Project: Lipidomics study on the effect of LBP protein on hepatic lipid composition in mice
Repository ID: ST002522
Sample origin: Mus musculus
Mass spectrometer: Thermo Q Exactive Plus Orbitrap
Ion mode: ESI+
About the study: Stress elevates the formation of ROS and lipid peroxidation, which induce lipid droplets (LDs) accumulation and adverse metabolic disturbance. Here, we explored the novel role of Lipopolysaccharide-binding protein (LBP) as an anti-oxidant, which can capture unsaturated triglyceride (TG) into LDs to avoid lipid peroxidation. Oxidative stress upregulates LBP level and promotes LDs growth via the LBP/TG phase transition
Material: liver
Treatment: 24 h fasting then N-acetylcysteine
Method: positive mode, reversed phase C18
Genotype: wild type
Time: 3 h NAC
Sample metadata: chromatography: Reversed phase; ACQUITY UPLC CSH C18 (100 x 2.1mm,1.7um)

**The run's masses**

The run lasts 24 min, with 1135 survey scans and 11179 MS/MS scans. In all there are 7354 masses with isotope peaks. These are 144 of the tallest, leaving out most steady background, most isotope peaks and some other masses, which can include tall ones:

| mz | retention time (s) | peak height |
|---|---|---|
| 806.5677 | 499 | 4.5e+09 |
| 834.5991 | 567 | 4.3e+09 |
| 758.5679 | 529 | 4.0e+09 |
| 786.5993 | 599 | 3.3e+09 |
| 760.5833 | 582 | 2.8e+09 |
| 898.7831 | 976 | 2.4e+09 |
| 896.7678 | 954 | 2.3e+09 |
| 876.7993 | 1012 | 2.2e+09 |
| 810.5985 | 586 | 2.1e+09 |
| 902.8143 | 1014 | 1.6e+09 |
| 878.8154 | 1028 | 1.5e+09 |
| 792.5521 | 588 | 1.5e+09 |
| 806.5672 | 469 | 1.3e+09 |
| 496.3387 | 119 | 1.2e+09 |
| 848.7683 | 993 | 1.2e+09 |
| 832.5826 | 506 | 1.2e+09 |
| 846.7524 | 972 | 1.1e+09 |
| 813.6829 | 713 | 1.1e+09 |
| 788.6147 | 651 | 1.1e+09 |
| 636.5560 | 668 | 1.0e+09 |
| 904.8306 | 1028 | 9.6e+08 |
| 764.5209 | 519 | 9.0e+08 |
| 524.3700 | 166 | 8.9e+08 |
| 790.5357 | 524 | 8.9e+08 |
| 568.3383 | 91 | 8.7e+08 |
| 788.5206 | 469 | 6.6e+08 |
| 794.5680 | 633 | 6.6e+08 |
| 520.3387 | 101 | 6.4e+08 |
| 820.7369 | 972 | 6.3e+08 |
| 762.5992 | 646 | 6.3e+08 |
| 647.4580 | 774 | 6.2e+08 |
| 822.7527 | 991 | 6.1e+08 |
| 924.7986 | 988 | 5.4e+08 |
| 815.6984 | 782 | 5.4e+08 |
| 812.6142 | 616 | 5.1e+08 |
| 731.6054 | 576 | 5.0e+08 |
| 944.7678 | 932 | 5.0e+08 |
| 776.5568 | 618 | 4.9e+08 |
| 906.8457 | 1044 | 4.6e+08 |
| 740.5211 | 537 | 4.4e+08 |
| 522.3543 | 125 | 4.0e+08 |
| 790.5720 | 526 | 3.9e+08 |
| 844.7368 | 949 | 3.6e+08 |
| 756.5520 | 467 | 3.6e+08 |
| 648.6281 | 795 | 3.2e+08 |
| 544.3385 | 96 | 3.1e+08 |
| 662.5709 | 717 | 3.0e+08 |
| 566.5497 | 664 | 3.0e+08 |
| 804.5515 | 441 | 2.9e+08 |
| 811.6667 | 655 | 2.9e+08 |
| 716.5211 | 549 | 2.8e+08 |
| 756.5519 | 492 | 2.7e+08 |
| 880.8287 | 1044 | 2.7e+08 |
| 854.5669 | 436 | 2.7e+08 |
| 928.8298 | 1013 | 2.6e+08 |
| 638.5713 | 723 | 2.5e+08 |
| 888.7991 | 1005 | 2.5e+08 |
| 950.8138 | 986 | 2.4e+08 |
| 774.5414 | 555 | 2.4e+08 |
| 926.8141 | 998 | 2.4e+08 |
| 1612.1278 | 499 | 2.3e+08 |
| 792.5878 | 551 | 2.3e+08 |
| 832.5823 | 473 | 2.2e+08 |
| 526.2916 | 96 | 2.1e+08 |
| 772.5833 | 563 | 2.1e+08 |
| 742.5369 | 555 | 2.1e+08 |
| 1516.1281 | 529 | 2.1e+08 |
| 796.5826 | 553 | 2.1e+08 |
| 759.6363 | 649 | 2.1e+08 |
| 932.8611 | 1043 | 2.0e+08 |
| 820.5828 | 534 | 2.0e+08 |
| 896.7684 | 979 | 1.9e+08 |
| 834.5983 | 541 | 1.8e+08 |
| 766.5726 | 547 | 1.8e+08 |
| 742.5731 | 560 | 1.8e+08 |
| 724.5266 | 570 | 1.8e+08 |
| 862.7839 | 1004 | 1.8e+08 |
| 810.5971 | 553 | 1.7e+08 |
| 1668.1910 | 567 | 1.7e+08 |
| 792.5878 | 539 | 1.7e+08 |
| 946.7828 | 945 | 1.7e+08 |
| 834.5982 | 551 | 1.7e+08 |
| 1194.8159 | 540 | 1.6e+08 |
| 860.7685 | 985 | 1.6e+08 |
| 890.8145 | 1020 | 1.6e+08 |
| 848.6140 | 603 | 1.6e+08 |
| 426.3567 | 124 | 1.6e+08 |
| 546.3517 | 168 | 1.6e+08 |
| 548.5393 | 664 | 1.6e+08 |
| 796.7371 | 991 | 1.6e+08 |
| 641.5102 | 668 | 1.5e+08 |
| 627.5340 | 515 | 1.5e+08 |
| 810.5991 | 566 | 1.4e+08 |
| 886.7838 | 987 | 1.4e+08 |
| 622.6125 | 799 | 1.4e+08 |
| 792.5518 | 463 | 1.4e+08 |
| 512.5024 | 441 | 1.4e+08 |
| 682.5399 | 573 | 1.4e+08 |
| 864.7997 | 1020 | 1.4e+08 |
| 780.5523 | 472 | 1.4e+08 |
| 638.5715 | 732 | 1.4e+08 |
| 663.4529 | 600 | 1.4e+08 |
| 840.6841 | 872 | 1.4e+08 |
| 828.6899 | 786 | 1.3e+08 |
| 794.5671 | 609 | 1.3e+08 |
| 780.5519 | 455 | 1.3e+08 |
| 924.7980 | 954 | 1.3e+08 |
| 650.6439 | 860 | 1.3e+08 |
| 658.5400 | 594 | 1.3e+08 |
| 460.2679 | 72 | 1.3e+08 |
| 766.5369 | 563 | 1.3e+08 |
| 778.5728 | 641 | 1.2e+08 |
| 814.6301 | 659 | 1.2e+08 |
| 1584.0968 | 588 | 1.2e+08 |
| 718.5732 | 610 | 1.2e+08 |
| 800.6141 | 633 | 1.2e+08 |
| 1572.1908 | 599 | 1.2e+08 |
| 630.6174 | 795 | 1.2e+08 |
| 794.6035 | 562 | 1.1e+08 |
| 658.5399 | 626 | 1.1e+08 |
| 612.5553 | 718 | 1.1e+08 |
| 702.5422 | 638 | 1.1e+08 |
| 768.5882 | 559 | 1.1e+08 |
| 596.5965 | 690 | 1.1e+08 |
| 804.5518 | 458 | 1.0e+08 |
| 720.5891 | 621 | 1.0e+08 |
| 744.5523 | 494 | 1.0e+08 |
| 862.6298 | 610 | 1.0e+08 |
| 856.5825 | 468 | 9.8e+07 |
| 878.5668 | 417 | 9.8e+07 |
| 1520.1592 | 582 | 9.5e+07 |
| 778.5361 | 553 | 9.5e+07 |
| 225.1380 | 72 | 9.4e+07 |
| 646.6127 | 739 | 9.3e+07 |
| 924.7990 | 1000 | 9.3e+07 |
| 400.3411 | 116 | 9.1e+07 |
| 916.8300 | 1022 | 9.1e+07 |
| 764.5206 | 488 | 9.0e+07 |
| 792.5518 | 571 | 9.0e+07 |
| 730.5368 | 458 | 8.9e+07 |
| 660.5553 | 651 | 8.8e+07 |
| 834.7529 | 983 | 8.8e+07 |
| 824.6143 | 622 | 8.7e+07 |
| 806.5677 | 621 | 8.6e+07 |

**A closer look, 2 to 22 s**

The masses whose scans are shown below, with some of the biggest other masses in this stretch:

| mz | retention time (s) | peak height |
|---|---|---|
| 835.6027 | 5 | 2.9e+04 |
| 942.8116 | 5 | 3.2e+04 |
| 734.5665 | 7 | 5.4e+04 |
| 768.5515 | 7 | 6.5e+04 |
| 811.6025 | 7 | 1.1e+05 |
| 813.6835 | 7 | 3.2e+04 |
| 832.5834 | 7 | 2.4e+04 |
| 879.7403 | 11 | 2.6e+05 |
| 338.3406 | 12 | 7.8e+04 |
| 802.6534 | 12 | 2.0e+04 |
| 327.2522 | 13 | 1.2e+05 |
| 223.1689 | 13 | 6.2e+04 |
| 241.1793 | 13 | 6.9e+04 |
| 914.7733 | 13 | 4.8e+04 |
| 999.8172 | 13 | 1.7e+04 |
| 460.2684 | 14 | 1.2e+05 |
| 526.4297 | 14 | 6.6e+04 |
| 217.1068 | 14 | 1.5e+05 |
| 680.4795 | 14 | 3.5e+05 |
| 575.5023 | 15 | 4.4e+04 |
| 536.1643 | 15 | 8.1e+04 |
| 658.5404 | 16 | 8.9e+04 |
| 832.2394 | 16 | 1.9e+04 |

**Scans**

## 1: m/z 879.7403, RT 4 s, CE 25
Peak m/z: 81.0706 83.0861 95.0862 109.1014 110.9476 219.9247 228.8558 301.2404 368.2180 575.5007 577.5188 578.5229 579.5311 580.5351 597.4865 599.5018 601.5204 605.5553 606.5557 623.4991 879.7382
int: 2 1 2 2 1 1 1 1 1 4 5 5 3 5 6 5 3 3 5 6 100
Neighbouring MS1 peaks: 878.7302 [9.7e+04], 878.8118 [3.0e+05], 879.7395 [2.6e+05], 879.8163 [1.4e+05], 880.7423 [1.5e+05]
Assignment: Composition C55H100NaO6+; not identified further. Estimated probability 0.95. Class: Glycerolipids. A better scan would help confirm this.
Fragment ions: m/z 879.7382 C55H100NaO6+ (precursor) | m/z 579.5311 C35H72NaO4+ | m/z 575.5007 C35H68NaO4+ | m/z 109.1014 C8H13+ | m/z 95.0862 C7H11+ | m/z 83.0861 C6H11+ | m/z 81.0706 C6H9+

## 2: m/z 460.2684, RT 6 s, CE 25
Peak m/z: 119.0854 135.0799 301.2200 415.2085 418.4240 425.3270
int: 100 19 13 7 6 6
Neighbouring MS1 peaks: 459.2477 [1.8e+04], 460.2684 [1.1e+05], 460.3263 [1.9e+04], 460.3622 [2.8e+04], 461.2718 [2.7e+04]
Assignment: Tentative composition C26H38NO6+. A better scan would help confirm this. Estimated probability 0.80.
Fragment ions: m/z 135.0799 C9H11O+ | m/z 119.0854 C9H11+

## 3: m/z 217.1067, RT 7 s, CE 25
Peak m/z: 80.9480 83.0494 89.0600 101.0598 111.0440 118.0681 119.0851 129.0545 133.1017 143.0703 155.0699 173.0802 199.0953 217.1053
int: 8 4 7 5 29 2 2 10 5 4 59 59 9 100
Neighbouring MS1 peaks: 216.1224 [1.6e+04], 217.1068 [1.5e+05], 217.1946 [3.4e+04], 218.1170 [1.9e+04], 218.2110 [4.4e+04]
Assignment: By mass alone: 143.0703 C7H11O3+, 133.1017 C10H13+, 101.0598 C5H9O2+, 89.0600 C4H9O2+, 83.0494 C5H7O+. No confident formula. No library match.

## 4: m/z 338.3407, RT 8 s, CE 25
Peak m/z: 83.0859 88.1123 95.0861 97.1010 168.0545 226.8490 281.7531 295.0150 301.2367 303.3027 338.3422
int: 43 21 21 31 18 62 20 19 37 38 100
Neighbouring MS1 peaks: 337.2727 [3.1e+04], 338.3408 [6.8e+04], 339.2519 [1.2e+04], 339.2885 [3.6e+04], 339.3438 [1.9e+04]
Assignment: Composition C22H44NO+; not identified further. A better scan would help confirm this.

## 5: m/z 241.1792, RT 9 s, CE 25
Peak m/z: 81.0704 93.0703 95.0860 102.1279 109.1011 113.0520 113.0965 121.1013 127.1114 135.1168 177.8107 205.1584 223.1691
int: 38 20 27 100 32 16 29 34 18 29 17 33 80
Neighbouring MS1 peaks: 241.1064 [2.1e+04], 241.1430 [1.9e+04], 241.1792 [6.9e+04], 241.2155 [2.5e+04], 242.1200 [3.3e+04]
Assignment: Composition C14H25O3+; not identified further. Estimated probability 0.99.
Fragment ions: m/z 223.1691 C14H23O2+ | m/z 205.1584 C14H21O+ | m/z 135.1168 C10H15+ | m/z 127.1114 C8H15O+ | m/z 121.1013 C9H13+ | m/z 113.0965 C7H13O+ | m/z 109.1011 C8H13+ | m/z 95.0860 C7H11+ | m/z 93.0703 C7H9+ | m/z 81.0704 C6H9+

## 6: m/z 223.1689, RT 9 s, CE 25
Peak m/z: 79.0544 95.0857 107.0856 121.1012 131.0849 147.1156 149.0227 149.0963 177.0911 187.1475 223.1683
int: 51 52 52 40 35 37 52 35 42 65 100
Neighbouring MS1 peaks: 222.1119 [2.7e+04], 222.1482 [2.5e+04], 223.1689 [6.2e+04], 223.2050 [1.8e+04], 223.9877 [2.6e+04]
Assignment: Tentative composition C14H23O2+. Estimated probability 0.87.
Fragment ions: m/z 223.1683 C14H23O2+ (precursor) | m/z 187.1475 C14H19+ | m/z 149.0963 C10H13O+ | m/z 121.1012 C9H13+ | m/z 107.0856 C8H11+ | m/z 95.0857 C7H11+ | m/z 79.0544 C6H7+
Chance of each structure for C14H22O2 [M+H]+: CC1(C)CCCC2C3CC(=O)OC3CCC21 (0.16) | C=CC12CCCC(C)(C)C1C(C)CC(=O)O2 (0.10) | C=C(C)C1CCC2(C)CCC(=O)CC2(O)C1 (0.09) | CC(=O)CC1CCC(C)C2CCC3(C)OC123 (0.06) | none of these (0.59)

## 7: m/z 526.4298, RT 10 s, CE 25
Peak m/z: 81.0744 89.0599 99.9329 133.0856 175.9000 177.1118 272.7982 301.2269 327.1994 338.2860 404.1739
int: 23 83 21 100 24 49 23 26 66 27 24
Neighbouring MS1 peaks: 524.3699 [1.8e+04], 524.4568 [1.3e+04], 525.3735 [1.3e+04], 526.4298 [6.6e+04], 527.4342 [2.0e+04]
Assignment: Composition C27H60NO8+; not identified further. A better scan would help confirm this.

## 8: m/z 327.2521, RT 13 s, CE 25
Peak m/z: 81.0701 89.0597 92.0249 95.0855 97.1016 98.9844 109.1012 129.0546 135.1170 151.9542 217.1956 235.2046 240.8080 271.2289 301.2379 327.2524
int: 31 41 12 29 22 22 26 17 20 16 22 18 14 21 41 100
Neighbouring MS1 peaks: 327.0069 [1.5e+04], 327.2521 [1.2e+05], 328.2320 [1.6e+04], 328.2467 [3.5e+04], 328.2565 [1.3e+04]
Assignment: Tentative composition C19H35O4+. Estimated probability 0.81.
Fragment ions: m/z 327.2524 C19H35O4+ (precursor) | m/z 301.2379 C17H33O4+ | m/z 217.1956 C16H25+ | m/z 135.1170 C10H15+ | m/z 129.0546 C6H9O3+ | m/z 109.1012 C8H13+ | m/z 97.1016 C7H13+ | m/z 95.0855 C7H11+ | m/z 92.0249 C6H4O+• | m/z 81.0701 C6H9+

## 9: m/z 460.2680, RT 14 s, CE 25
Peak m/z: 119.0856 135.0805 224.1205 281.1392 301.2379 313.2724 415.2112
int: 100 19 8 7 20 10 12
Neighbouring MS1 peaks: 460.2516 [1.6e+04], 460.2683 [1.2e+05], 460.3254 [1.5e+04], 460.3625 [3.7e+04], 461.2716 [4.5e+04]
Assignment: Tentative composition C26H38NO6+. A better scan would help confirm this. Estimated probability 0.80.
Fragment ions: m/z 415.2112 C24H31O6+ | m/z 301.2379 C17H33O4+ | m/z 281.1392 C15H21O5+ | m/z 135.0805 C9H11O+ | m/z 119.0856 C9H11+

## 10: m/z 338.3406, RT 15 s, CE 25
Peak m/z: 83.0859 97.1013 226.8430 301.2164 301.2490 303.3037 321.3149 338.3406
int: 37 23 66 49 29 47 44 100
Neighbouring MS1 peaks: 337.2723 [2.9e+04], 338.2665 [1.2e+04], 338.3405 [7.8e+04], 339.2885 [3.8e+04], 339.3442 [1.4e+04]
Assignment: Composition C22H44NO+; not identified further.

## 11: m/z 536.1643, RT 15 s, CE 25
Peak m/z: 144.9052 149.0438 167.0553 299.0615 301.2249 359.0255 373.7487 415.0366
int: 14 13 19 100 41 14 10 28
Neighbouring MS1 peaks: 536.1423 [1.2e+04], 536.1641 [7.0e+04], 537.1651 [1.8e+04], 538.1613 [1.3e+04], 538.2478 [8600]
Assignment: Reads as siloxane background ion. Estimated probability 0.95.

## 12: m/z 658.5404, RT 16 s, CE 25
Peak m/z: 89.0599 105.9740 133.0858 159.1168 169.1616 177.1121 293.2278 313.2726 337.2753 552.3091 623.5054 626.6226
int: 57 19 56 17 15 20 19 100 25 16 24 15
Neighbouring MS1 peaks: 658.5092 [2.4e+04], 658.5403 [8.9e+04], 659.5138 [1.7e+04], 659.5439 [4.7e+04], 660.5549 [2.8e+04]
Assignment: Composition C41H72NO5+; not identified further. Estimated probability 0.92. Class: Glycerolipids.
Fragment ions: m/z 623.5054 C41H67O4+ | m/z 337.2753 C21H37O3+ | m/z 293.2278 C22H29+ | m/z 159.1168 C12H15+

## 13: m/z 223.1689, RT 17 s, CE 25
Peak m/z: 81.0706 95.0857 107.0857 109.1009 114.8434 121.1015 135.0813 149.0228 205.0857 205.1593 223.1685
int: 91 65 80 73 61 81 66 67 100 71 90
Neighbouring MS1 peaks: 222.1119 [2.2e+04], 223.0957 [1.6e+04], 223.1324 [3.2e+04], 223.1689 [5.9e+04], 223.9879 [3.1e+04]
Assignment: Composition C14H23O2+; not identified further. Estimated probability 0.98. The spectrum may be mixed.
Fragment ions: m/z 223.1685 C14H23O2+ (precursor) | m/z 205.1593 C14H21O+ | m/z 135.0813 C9H11O+ | m/z 121.1015 C9H13+ | m/z 109.1009 C8H13+ | m/z 107.0857 C8H11+ | m/z 95.0857 C7H11+ | m/z 81.0706 C6H9+
Chance of each structure for C14H22O2 [M+H]+: C=CC1(C)CC=C(C2(O)CCC(C)C2C)O1 (0.16) | (10betaH,11xi)-11-Hydroxy-13-nor-6-eremophilen-8-one, CC(O)C1=CC2(C)C(C)CCCC2CC1=O (0.07) | 3-ethenyl-7,9,11-trimethyl-2,4-dioxaspiro[5.5]undec-9-ene, C=CC1OCC2(CO1)C(C)C=C(C)CC2C (0.04) | none of these (0.73)

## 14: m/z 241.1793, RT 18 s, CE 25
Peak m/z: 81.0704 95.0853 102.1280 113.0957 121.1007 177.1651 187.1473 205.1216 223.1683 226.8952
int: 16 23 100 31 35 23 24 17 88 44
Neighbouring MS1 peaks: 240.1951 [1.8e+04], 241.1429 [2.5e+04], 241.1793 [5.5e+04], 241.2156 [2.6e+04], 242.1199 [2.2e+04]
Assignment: Composition C14H25O3+; not identified further. Another ion of the same compound would help confirm this. The spectrum may be mixed.

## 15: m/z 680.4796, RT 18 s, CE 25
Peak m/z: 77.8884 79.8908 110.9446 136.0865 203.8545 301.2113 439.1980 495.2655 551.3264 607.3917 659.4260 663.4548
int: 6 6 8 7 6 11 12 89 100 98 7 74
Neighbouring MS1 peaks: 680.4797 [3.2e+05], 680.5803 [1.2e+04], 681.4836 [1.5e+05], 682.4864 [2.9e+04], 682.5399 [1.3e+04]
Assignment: Composition C42H67NO4P+; not identified further. Another ion of the same compound would help confirm this. Estimated probability 0.97.
Fragment ions: m/z 663.4548 C42H64O4P+ | m/z 607.3917 C38H56O4P+ | m/z 495.2655 C30H40O4P+

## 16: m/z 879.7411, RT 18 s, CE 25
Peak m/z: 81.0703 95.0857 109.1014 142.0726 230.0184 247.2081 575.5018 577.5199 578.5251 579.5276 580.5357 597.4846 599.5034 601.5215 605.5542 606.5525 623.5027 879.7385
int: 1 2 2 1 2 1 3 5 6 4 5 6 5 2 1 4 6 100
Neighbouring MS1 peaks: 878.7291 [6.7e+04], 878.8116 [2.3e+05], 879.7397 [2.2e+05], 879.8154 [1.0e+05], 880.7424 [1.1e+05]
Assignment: By mass alone: 109.1014 C8H13+, 95.0857 C7H11+, 81.0703 C6H9+. No confident formula. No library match.

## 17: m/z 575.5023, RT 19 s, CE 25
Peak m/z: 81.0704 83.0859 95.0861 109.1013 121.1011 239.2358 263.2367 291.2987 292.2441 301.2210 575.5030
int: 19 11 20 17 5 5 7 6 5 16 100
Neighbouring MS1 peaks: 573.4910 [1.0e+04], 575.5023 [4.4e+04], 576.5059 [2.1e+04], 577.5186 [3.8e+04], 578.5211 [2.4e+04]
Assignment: Tentative composition C37H67O4+.
Fragment ions: m/z 575.5030 C37H67O4+ (precursor) | m/z 263.2367 C18H31O+ | m/z 121.1011 C9H13+ | m/z 109.1013 C8H13+ | m/z 95.0861 C7H11+ | m/z 83.0859 C6H11+ | m/z 81.0704 C6H9+

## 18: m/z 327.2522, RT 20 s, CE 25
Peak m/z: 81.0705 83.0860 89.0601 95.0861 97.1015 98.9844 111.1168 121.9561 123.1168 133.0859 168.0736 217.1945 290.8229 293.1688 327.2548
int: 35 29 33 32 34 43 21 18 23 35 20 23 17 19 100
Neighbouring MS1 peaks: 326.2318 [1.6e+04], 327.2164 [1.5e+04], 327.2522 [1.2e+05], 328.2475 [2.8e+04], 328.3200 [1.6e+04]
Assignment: Composition C19H35O4+; not identified further. A better scan would help confirm this. Estimated probability 0.95.
Fragment ions: m/z 327.2548 C19H35O4+ (precursor) | m/z 217.1945 C16H25+ | m/z 123.1168 C9H15+ | m/z 111.1168 C8H15+ | m/z 97.1015 C7H13+ | m/z 95.0861 C7H11+ | m/z 83.0860 C6H11+ | m/z 81.0705 C6H9+

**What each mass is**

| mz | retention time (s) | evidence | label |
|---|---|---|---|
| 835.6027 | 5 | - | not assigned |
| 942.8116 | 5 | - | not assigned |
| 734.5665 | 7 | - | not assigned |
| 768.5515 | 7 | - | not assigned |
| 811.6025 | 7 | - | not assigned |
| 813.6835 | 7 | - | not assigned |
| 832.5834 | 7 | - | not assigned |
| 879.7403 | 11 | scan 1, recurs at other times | probably C55H100NaO6+ (perhaps background, or a peak's tail) |
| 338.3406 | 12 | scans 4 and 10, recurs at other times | probably C22H44NO+ (perhaps background, or a peak's tail) |
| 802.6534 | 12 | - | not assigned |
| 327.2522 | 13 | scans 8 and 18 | tentatively C19H35O4+ |
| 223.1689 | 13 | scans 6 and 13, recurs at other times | tentatively C14H23O2+ (perhaps background, or a peak's tail) |
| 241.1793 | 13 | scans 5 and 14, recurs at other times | C14H25O3+ (perhaps background, or a peak's tail) |
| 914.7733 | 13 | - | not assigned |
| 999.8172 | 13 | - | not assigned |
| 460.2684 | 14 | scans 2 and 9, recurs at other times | tentatively C26H38NO6+ (perhaps background, or a peak's tail) |
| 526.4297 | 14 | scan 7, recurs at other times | probably C27H60NO8+ (perhaps background, or a peak's tail) |
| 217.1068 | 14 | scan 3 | not assigned |
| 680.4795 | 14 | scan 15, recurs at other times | probably C42H67NO4P+ (perhaps background, or a peak's tail) |
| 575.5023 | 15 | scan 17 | tentatively C37H67O4+ |
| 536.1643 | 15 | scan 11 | probably a siloxane background ion |
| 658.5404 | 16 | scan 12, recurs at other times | C41H72NO5+ (perhaps background, or a peak's tail) |
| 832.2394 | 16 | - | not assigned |